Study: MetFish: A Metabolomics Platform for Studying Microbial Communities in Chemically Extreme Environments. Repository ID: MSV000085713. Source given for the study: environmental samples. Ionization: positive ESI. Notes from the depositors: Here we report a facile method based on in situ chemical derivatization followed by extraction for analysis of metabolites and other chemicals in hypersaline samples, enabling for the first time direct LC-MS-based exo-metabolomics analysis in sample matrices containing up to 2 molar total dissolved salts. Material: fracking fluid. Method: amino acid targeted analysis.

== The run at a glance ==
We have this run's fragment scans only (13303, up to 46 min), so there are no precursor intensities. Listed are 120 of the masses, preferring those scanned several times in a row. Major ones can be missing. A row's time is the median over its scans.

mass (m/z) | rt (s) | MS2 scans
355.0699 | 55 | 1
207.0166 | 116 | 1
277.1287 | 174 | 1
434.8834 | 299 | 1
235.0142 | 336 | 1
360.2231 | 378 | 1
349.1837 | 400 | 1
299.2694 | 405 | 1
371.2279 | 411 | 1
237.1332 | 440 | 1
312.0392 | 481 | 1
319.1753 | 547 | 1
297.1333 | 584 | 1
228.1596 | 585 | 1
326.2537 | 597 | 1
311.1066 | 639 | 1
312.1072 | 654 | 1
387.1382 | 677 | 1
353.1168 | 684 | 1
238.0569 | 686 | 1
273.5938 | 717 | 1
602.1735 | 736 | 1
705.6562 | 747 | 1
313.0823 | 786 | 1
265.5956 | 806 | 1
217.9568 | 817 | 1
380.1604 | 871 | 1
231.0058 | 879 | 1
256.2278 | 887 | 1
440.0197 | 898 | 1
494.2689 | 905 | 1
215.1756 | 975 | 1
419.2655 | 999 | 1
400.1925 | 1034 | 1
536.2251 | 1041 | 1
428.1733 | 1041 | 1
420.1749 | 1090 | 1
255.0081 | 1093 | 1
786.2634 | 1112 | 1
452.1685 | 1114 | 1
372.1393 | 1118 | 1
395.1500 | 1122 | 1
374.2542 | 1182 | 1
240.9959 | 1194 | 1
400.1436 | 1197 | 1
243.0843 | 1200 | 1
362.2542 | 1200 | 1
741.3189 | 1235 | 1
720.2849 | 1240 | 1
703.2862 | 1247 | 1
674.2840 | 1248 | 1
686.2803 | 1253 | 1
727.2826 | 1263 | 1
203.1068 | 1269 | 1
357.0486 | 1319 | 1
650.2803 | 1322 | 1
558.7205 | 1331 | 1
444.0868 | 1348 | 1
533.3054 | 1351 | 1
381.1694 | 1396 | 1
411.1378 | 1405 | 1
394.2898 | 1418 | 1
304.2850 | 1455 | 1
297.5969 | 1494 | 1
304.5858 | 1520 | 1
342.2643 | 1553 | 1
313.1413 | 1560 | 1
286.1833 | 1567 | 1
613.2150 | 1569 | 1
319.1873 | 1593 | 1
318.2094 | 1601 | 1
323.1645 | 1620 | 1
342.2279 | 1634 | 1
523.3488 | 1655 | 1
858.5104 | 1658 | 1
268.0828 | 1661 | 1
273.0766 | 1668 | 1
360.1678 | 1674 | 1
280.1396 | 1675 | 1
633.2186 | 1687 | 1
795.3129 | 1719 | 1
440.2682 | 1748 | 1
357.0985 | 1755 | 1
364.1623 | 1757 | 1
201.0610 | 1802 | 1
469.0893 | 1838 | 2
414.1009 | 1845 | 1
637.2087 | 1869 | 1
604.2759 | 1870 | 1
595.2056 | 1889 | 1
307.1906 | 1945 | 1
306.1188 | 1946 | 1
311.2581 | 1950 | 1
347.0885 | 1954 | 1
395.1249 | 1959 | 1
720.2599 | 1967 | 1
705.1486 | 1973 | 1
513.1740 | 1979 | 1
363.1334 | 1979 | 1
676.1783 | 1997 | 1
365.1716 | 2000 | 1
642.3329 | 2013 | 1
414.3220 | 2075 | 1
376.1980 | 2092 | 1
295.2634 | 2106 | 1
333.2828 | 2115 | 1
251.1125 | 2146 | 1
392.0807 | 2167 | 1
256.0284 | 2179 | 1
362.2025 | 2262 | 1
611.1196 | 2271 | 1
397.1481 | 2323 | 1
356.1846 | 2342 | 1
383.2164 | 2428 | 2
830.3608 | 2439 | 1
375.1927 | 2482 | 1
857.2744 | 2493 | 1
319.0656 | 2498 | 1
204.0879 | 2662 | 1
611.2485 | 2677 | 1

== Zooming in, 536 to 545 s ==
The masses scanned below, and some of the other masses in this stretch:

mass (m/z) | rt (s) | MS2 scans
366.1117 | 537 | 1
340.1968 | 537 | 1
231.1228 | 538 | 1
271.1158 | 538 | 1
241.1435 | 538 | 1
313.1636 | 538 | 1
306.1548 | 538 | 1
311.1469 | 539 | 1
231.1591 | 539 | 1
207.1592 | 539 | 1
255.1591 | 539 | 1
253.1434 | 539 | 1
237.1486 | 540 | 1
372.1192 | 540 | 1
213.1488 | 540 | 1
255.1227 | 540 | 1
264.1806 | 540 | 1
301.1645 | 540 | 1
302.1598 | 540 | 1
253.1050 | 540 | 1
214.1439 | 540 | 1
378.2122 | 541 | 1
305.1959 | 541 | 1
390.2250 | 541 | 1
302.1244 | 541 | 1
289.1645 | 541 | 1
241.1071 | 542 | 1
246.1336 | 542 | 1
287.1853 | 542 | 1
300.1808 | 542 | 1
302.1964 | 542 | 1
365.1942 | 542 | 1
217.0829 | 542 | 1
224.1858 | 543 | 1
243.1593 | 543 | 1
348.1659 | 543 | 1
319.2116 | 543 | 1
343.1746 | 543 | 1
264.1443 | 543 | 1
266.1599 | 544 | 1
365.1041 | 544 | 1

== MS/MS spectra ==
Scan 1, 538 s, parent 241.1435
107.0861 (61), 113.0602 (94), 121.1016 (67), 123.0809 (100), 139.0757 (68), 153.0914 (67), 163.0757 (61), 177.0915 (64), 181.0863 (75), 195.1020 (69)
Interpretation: Ion C13H21O4+, likely [M+H]+ of C13H20O4; structure open. Confidence 0.94.
Peaks:
107.0861: C8H11+ (loss of C5H10O4)
113.0602: C6H9O2+ (loss of C7H12O2)
121.1016: C9H13+ (loss of C4H8O4)
123.0809: C8H11O+ (loss of C5H10O3)
139.0757: C8H11O2+ (loss of C5H10O2)
153.0914: C9H13O2+ (loss of C4H8O2)
163.0757: C10H11O2+
177.0915: C11H13O2+
181.0863: C10H13O3+ (loss of C3H8O)
195.1020: C11H15O3+ (loss of C2H6O)

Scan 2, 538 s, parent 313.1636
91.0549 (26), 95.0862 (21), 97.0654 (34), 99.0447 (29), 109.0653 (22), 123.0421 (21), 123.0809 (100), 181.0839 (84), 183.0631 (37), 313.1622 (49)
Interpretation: Low-mass fragments fit 123.0809 C8H11O+, 109.0653 C7H9O+, 99.0447 C5H7O2+, 97.0654 C6H9O+, 95.0862 C7H11+, 91.0549 C7H7+. Commonly read as 91.0549 (benzyl or tropylium), though other structures fit. No formula scored well. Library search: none.

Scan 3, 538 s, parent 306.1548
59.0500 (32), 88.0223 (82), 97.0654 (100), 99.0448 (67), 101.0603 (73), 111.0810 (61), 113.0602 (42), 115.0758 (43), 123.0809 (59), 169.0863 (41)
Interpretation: Tentative composition C13H24NO7+. Confidence 0.57.
Peaks:
59.0500: C3H7O+
97.0654: C6H9O+
99.0448: C5H7O2+
101.0603: C5H9O2+
111.0810: C7H11O+ (loss of C6H13NO6)
113.0602: C6H9O2+ (loss of C7H15NO5)
115.0758: C6H11O2+ (loss of C7H13NO5)
123.0809: C8H11O+ (loss of C5H13NO6)
169.0863: C9H13O3+ (loss of C4H11NO4)

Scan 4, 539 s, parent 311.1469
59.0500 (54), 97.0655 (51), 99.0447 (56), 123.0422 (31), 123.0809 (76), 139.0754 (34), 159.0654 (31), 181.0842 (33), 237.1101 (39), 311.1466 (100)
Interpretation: Tentative composition C14H24NaO6+. Confidence 0.52.
Peaks:
59.0500: C3H7O+
97.0655: C6H9O+
99.0447: C5H7O2+
123.0422: C5H8NaO2+ (loss of C9H16O4)
123.0809: C8H11O+ (loss of C6H13NaO5)
139.0754: C8H11O2+ (loss of C6H13NaO4)
159.0654: C7H11O4+ (loss of C7H13NaO2)
181.0842: C8H14NaO3+ (loss of C6H10O3)
237.1101: C11H18NaO4+ (loss of C3H6O2)
311.1466: C14H24NaO6+ (precursor)

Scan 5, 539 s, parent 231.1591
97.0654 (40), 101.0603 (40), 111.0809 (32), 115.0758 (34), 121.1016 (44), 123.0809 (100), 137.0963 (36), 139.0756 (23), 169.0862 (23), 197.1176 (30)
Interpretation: Ion C12H23O4+, likely [M+H]+ of C12H22O4; structure open. Confidence 0.95.
Peaks:
97.0654: C6H9O+ (loss of C6H14O3)
101.0603: C5H9O2+ (loss of C7H14O2)
111.0809: C7H11O+ (loss of C5H12O3)
115.0758: C6H11O2+ (loss of C6H12O2)
121.1016: C9H13+
123.0809: C8H11O+
137.0963: C9H13O+
169.0862: C9H13O3+
197.1176: C11H17O3+

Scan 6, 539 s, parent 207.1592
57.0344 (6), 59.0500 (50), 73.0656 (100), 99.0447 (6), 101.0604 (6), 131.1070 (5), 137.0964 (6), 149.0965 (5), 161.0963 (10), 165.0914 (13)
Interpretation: Ion C10H23O4+, likely [M+H]+ of C10H22O4; structure open. Confidence 0.83. Likely class: Organooxygen compounds.
Structure candidates for C10H22O4 [M+H]+, most likely first:
COCC(C)OCC(C)OCC(C)O, p=29%
2-[2-(2-methoxypropoxy)propoxy]propan-1-ol, COC(C)COC(C)COC(C)CO, p=5%
not listed, p=66%
Peaks:
57.0344: C3H5O+
59.0500: C3H7O+ (loss of C7H16O3)
73.0656: C4H9O+ (loss of C6H14O3)
99.0447: C5H7O2+
101.0604: C5H9O2+
131.1070: C7H15O2+ (loss of C3H8O2)
137.0964: C9H13O+

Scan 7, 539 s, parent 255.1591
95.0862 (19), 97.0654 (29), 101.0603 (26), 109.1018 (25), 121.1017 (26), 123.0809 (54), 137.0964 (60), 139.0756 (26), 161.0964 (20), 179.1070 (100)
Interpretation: Composition C14H23O4+; not identified further. Confidence 1.00.
Peaks:
95.0862: C7H11+ (loss of C7H12O4)
97.0654: C6H9O+ (loss of C8H14O3)
101.0603: C5H9O2+ (loss of C9H14O2)
109.1018: C8H13+ (loss of C6H10O4)
121.1017: C9H13+ (loss of C5H10O4)
123.0809: C8H11O+ (loss of C6H12O3)
137.0964: C9H13O+ (loss of C5H10O3)
139.0756: C8H11O2+ (loss of C6H12O2)
161.0964: C11H13O+
179.1070: C11H15O2+ (loss of C3H8O2)

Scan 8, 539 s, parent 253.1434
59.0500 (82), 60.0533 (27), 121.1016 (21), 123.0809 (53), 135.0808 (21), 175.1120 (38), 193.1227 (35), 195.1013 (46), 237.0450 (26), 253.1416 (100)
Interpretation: Losses from the precursor: C2H4O2 to 193.1227, C5H8O4 to 121.1016. Low-mass fragments fit 123.0809 C8H11O+, 121.1016 C9H13+, 59.0500 C3H7O+. No formula scored well. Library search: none.

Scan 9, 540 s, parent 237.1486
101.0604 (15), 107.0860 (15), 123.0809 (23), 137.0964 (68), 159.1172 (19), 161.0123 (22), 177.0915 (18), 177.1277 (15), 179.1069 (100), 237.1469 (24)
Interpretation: Composition C14H21O3+; not identified further. Confidence 1.00.
Peaks:
101.0604: C5H9O2+ (loss of C9H12O)
107.0860: C8H11+ (loss of C6H10O3)
123.0809: C8H11O+ (loss of C6H10O2)
137.0964: C9H13O+ (loss of C5H8O2)
159.1172: C12H15+ (loss of C2H6O3)
177.0915: C11H13O2+ (loss of C3H8O)
177.1277: C12H17O+ (loss of C2H4O2)
179.1069: C11H15O2+ (loss of C3H6O)

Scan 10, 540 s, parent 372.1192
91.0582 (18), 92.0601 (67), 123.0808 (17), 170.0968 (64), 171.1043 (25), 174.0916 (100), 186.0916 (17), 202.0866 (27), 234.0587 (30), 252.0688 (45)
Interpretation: No formula scored well. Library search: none.

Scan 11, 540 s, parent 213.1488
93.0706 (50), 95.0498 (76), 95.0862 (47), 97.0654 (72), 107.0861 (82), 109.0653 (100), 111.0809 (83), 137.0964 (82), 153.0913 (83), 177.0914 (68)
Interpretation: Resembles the [M+H]+ spectrum of 5-Dodecanolide (CCCCCCCC1CCCC(=O)O1, m/z 199.1693); the precursor differs by +O -H2. Ion C12H21O3+, neutral C12H20O3. Treat the relationship as a lead only.
Peaks:
93.0706: C7H9+ (loss of C5H12O3)
95.0498: C6H7O+ (loss of C6H14O2)
95.0862: C7H11+ (loss of C5H10O3)
97.0654: C6H9O+ (loss of C6H12O2)
107.0861: C8H11+ (loss of C4H10O3)
109.0653: C7H9O+ (loss of C5H12O2)
111.0809: C7H11O+ (loss of C5H10O2)
137.0964: C9H13O+ (loss of C3H8O2)
153.0913: C9H13O2+ (loss of C3H8O)

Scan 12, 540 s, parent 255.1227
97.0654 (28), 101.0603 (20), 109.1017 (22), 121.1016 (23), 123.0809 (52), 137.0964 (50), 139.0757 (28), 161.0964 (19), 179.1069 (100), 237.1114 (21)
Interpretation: Composition C13H19O5+; not identified further. Confidence 0.99.
Peaks:
97.0654: C6H9O+ (loss of C7H10O4)
101.0603: C5H9O2+ (loss of C8H10O3)
109.1017: C8H13+ (loss of C5H6O5)
121.1016: C9H13+ (loss of C4H6O5)
123.0809: C8H11O+ (loss of C5H8O4)
137.0964: C9H13O+ (loss of C4H6O4)
139.0757: C8H11O2+ (loss of C5H8O3)
161.0964: C11H13O+ (loss of C2H6O4)
179.1069: C11H15O2+ (loss of C2H4O3)

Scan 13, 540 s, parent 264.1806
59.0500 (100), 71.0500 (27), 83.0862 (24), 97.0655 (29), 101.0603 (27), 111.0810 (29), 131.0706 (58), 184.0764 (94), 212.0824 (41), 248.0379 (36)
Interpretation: Low-mass fragments fit 101.0603 C5H9O2+, 83.0862 C6H11+, 71.0500 C4H7O+, 59.0500 C3H7O+. No formula scored well. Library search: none.

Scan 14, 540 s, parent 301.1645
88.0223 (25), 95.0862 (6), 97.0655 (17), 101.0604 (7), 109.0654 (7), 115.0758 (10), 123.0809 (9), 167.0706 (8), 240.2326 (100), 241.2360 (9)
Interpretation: Composition C15H25O6+; not identified further. Another ion of the same compound would help confirm this. Some main peaks are unassigned, so the spectrum may be mixed.

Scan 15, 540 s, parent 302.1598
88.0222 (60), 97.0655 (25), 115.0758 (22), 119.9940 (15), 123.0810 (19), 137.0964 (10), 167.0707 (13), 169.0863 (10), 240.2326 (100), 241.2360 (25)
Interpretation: Ion C14H24NO6+, likely [M+NH4]+ of C14H20O6; structure open. Some main peaks are unassigned, so the spectrum may be mixed.

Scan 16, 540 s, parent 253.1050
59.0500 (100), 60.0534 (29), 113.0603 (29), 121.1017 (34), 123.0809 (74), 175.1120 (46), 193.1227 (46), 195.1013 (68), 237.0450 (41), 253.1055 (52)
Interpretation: Ion C11H18NaO5+, likely [M+Na]+ of C11H18O5; structure open. Confidence 0.79.
Peaks:
59.0500: C3H7O+ (loss of C8H11NaO4)
113.0603: C6H9O2+ (loss of C5H9NaO3)
121.1017: C9H13+ (loss of C2H5NaO5)
123.0809: C8H11O+ (loss of C3H7NaO4)
253.1055: C11H18NaO5+ (precursor)

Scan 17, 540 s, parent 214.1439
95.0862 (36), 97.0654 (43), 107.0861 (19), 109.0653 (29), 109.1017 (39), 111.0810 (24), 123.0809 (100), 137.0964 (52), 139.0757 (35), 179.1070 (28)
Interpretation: Ion C11H20NO3+, likely [M+NH4]+ of C11H16O3; structure open. Confidence 1.00.
Structure candidates for C11H16O3 [M+NH4]+, most likely first:
Loliolide, CC1(C)CC(O)CC2(C)OC(=O)C=C12, p=11%
not listed, p=89%
Peaks:
95.0862: C7H11+ (loss of C4H9NO3)
97.0654: C6H9O+ (loss of C5H11NO2)
107.0861: C8H11+ (loss of C3H9NO3)
109.0653: C7H9O+ (loss of C4H11NO2)
109.1017: C8H13+ (loss of C3H7NO3)
111.0810: C7H11O+ (loss of C4H9NO2)
123.0809: C8H11O+ (loss of C3H9NO2)
137.0964: C9H13O+ (loss of C2H7NO2)
139.0757: C8H11O2+ (loss of C3H9NO)
179.1070: C11H15O2+ (loss of H2O + NH3)

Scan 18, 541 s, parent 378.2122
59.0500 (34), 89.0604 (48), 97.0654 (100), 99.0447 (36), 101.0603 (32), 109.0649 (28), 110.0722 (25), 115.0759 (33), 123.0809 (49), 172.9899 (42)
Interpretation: Formula candidates: C17H32NO8+ 0.72. If C17H32NO8+: peaks explained: 123.0809 C8H11O+, 115.0759 C6H11O2+, 109.0649 C7H9O+, 101.0603 C5H9O2+, 99.0447 C5H7O2+, 97.0654 C6H9O+, 89.0604 C4H9O2+, 59.0500 C3H7O+. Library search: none.

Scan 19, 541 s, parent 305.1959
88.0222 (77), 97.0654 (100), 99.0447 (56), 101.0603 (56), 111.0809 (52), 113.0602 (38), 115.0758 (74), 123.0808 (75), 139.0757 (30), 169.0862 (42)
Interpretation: Low-mass fragments fit 115.0758 C6H11O2+, 113.0602 C6H9O2+, 111.0809 C7H11O+, 101.0603 C5H9O2+, 99.0447 C5H7O2+, 97.0654 C6H9O+. No formula scored well. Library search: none.

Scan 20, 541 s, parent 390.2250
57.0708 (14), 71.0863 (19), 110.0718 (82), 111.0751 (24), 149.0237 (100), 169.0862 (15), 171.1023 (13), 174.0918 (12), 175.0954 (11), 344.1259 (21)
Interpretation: Low-mass fragments fit 110.0718 C5H8N3+, 71.0863 C5H11+, 57.0708 C4H9+. Commonly read as 110.0718 (histidine immonium), though other structures fit. No formula scored well. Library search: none.

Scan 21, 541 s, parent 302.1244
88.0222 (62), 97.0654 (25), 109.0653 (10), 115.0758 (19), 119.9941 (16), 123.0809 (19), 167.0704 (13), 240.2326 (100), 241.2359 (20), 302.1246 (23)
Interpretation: Low-mass fragments fit 123.0809 C8H11O+, 115.0758 C6H11O2+, 109.0653 C7H9O+, 97.0654 C6H9O+. No formula scored well. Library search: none.

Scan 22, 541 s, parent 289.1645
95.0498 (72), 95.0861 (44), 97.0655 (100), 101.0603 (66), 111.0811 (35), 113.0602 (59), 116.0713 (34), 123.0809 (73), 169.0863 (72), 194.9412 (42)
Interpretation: Composition C14H25O6+; not identified further. Confidence 0.91.
Peaks:
95.0498: C6H7O+ (loss of C8H18O5)
95.0861: C7H11+ (loss of C7H14O6)
97.0655: C6H9O+ (loss of C8H16O5)
101.0603: C5H9O2+ (loss of C9H16O4)
111.0811: C7H11O+ (loss of C7H14O5)
113.0602: C6H9O2+ (loss of C8H16O4)
123.0809: C8H11O+ (loss of C6H14O5)
169.0863: C9H13O3+ (loss of C5H12O3)

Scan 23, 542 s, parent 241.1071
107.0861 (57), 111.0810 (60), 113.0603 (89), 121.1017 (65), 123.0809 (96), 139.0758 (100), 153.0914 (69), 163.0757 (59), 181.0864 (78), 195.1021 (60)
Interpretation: Composition C12H17O5+; not identified further. Confidence 1.00.
Peaks:
107.0861: C8H11+ (loss of C4H6O5)
111.0810: C7H11O+ (loss of C5H6O4)
113.0603: C6H9O2+ (loss of C6H8O3)
121.1017: C9H13+ (loss of C3H4O5)
123.0809: C8H11O+ (loss of C4H6O4)
139.0758: C8H11O2+ (loss of C4H6O3)
153.0914: C9H13O2+ (loss of C3H4O3)
163.0757: C10H11O2+ (loss of C2H6O3)
181.0864: C10H13O3+ (loss of C2H4O2)
195.1021: C11H15O3+ (loss of CH2O2)

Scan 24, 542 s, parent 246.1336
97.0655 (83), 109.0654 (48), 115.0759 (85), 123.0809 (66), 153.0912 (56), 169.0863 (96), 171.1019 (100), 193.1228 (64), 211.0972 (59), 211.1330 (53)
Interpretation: Ion C11H20NO5+, likely [M+NH4]+ of C11H16O5; structure open. Confidence 0.86.
Peaks:
97.0655: C6H9O+ (loss of C5H11NO4)
109.0654: C7H9O+ (loss of C4H11NO4)
115.0759: C6H11O2+ (loss of C5H9NO3)
123.0809: C8H11O+ (loss of C3H9NO4)
153.0912: C9H13O2+ (loss of C2H7NO3)
169.0863: C9H13O3+ (loss of C2H7NO2)
211.0972: C11H15O4+ (loss of H2O + NH3)

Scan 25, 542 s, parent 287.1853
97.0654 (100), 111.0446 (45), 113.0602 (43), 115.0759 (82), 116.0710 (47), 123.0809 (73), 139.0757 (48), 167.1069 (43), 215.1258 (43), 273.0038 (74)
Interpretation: Tentative composition C15H27O5+. Another ion of the same compound would help confirm this. Confidence 0.79.
Peaks:
97.0654: C6H9O+ (loss of C9H18O4)
111.0446: C6H7O2+ (loss of C9H20O3)
113.0602: C6H9O2+ (loss of C9H18O3)
115.0759: C6H11O2+ (loss of C9H16O3)
123.0809: C8H11O+ (loss of C7H16O4)
139.0757: C8H11O2+ (loss of C7H16O3)
167.1069: C10H15O2+ (loss of C5H12O3)

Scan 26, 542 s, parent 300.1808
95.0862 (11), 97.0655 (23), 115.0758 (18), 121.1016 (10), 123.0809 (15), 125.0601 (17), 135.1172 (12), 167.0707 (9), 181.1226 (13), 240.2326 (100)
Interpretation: Ion C15H26NO5+, likely [M+NH4]+ of C15H22O5; structure open. Confidence 0.94.
Peaks:
95.0862: C7H11+
97.0655: C6H9O+
115.0758: C6H11O2+ (loss of C9H15NO3)
121.1016: C9H13+ (loss of C6H13NO5)
123.0809: C8H11O+ (loss of C7H15NO4)
125.0601: C7H9O2+ (loss of C8H17NO3)
135.1172: C10H15+ (loss of C5H11NO5)
167.0707: C9H11O3+ (loss of C6H15NO2)
181.1226: C11H17O2+ (loss of C4H9NO3)

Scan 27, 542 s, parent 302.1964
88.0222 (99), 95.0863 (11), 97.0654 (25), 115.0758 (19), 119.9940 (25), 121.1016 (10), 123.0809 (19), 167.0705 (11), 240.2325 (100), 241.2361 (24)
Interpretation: Tentative composition C15H28NO5+. Some main peaks are unassigned, so the spectrum may be mixed.

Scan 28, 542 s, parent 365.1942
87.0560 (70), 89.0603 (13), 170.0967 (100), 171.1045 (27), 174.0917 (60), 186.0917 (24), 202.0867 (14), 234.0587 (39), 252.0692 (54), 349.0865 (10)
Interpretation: Low-mass fragments fit 89.0603 C4H9O2+, 87.0560 C3H7N2O+. No formula scored well. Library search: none.

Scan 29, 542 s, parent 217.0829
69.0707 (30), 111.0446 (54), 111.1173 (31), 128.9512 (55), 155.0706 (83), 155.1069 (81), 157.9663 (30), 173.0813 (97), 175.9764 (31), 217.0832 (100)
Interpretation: Low-mass fragments fit 111.0446 C6H7O2+, 69.0707 C5H9+. No formula scored well. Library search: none.

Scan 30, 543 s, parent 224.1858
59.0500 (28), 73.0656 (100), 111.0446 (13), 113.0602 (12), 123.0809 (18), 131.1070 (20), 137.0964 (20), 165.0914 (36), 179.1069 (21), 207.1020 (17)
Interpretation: Tentative composition C10H26NO4+. Another ion of the same compound would help confirm this. Confidence 0.88.
Peaks:
59.0500: C3H7O+
73.0656: C4H9O+
113.0602: C6H9O2+
123.0809: C8H11O+
131.1070: C7H15O2+

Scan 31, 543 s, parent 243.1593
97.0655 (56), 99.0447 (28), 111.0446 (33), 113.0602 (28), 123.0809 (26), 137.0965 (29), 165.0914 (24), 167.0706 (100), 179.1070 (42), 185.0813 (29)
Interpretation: Ion C13H23O4+, likely [M+H]+ of C13H22O4; structure open. Confidence 0.85.
Peaks:
97.0655: C6H9O+ (loss of C7H14O3)
99.0447: C5H7O2+ (loss of C8H16O2)
111.0446: C6H7O2+ (loss of C7H16O2)
113.0602: C6H9O2+ (loss of C7H14O2)
123.0809: C8H11O+ (loss of C5H12O3)
137.0965: C9H13O+ (loss of C4H10O3)
165.0914: C10H13O2+
179.1070: C11H15O2+
185.0813: C9H13O4+ (loss of C4H10)

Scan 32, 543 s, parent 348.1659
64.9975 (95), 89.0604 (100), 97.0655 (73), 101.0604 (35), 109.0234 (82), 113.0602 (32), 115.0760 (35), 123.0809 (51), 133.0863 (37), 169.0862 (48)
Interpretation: Tentative composition C15H26NO8+. Confidence 0.81.
Peaks:
89.0604: C4H9O2+
97.0655: C6H9O+
101.0604: C5H9O2+
113.0602: C6H9O2+
115.0760: C6H11O2+
123.0809: C8H11O+
133.0863: C6H13O3+
169.0862: C9H13O3+ (loss of C6H13NO5)

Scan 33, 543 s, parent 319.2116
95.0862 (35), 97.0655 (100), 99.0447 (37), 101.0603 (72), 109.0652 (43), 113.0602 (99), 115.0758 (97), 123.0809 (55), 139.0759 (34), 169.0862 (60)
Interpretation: Formula candidates: C16H31O6+ 0.79. If right, neutral C16H30O6, [M+H]+. If C16H31O6+: assigned product ions: 169.0862 C9H13O3+, 139.0759 C8H11O2+, 123.0809 C8H11O+, 115.0758 C6H11O2+, 113.0602 C6H9O2+, 109.0652 C7H9O+, 101.0603 C5H9O2+, 99.0447 C5H7O2+, 97.0655 C6H9O+, 95.0862 C7H11+. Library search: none.

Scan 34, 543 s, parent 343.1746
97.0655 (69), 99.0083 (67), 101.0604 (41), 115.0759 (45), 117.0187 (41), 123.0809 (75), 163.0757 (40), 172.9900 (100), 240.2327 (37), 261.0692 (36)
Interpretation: Low-mass fragments fit 123.0809 C8H11O+, 115.0759 C6H11O2+, 101.0604 C5H9O2+, 99.0083 C4H3O3+, 97.0655 C6H9O+. No formula scored well. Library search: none.

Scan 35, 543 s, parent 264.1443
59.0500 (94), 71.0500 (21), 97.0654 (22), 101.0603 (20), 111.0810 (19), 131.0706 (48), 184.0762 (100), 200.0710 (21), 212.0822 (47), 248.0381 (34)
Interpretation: Low-mass fragments fit 111.0810 C7H11O+, 101.0603 C5H9O2+, 97.0654 C6H9O+, 71.0500 C4H7O+, 59.0500 C3H7O+. No formula scored well. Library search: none.

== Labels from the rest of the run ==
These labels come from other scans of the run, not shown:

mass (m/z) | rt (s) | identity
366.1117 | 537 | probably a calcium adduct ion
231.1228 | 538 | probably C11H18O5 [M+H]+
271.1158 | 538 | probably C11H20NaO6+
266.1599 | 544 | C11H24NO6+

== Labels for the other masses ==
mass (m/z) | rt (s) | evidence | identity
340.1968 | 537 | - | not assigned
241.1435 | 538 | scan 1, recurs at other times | probably C13H20O4 [M+H]+ (perhaps background, or a peak's tail)
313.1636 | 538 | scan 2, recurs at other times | not assigned (perhaps background, or a peak's tail)
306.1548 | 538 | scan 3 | tentatively C13H24NO7+
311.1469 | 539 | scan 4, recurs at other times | tentatively C14H24NaO6+ (perhaps background, or a peak's tail)
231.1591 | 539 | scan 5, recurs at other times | probably C12H22O4 [M+H]+ (perhaps background, or a peak's tail)
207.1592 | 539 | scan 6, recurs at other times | probably C10H22O4 [M+H]+ (perhaps background, or a peak's tail)
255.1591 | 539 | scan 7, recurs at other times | C14H23O4+ (perhaps background, or a peak's tail)
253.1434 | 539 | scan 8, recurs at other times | not assigned (perhaps background, or a peak's tail)
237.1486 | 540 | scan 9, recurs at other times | C14H21O3+ (perhaps background, or a peak's tail)
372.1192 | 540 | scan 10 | not assigned
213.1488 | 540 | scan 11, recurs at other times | probably C12H20O3 [M+H]+ (perhaps background, or a peak's tail)
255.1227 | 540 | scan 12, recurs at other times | C13H19O5+ (perhaps background, or a peak's tail)
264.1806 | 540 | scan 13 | not assigned
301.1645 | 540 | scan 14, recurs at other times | probably C15H25O6+ (the spectrum may be mixed) (perhaps background, or a peak's tail)
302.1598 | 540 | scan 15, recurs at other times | probably C14H20O6 [M+NH4]+ (the spectrum may be mixed) (perhaps background, or a peak's tail)
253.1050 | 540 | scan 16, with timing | probably [M+Na]+ of the molecule that gives 231.1228 (C11H18O5)
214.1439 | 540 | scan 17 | probably C11H16O3 [M+NH4]+
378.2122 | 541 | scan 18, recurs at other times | not assigned (perhaps background, or a peak's tail)
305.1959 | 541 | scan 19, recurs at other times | not assigned (perhaps background, or a peak's tail)
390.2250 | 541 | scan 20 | not assigned
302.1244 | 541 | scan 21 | not assigned
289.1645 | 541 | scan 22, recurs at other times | C14H25O6+ (perhaps background, or a peak's tail)
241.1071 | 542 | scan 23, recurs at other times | C12H17O5+ (perhaps background, or a peak's tail)
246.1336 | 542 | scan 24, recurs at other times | probably C11H16O5 [M+NH4]+ (perhaps background, or a peak's tail)
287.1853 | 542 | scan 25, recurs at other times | tentatively C15H27O5+ (perhaps background, or a peak's tail)
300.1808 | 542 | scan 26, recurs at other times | probably C15H22O5 [M+NH4]+ (perhaps background, or a peak's tail)
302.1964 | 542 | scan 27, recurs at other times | tentatively C15H28NO5+ (the spectrum may be mixed) (perhaps background, or a peak's tail)
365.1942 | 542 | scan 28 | not assigned
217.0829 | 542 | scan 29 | not assigned
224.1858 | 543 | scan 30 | tentatively C10H26NO4+
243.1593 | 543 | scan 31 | probably C13H22O4 [M+H]+
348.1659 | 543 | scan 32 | tentatively C15H26NO8+
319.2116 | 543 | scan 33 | not assigned
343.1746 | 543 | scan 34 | not assigned
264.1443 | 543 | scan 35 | not assigned
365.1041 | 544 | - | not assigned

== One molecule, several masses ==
- At 538 s, 2 masses probably come from one molecule, C11H18O5: 231.1228 [M+H]+ and 253.1050 [M+Na]+.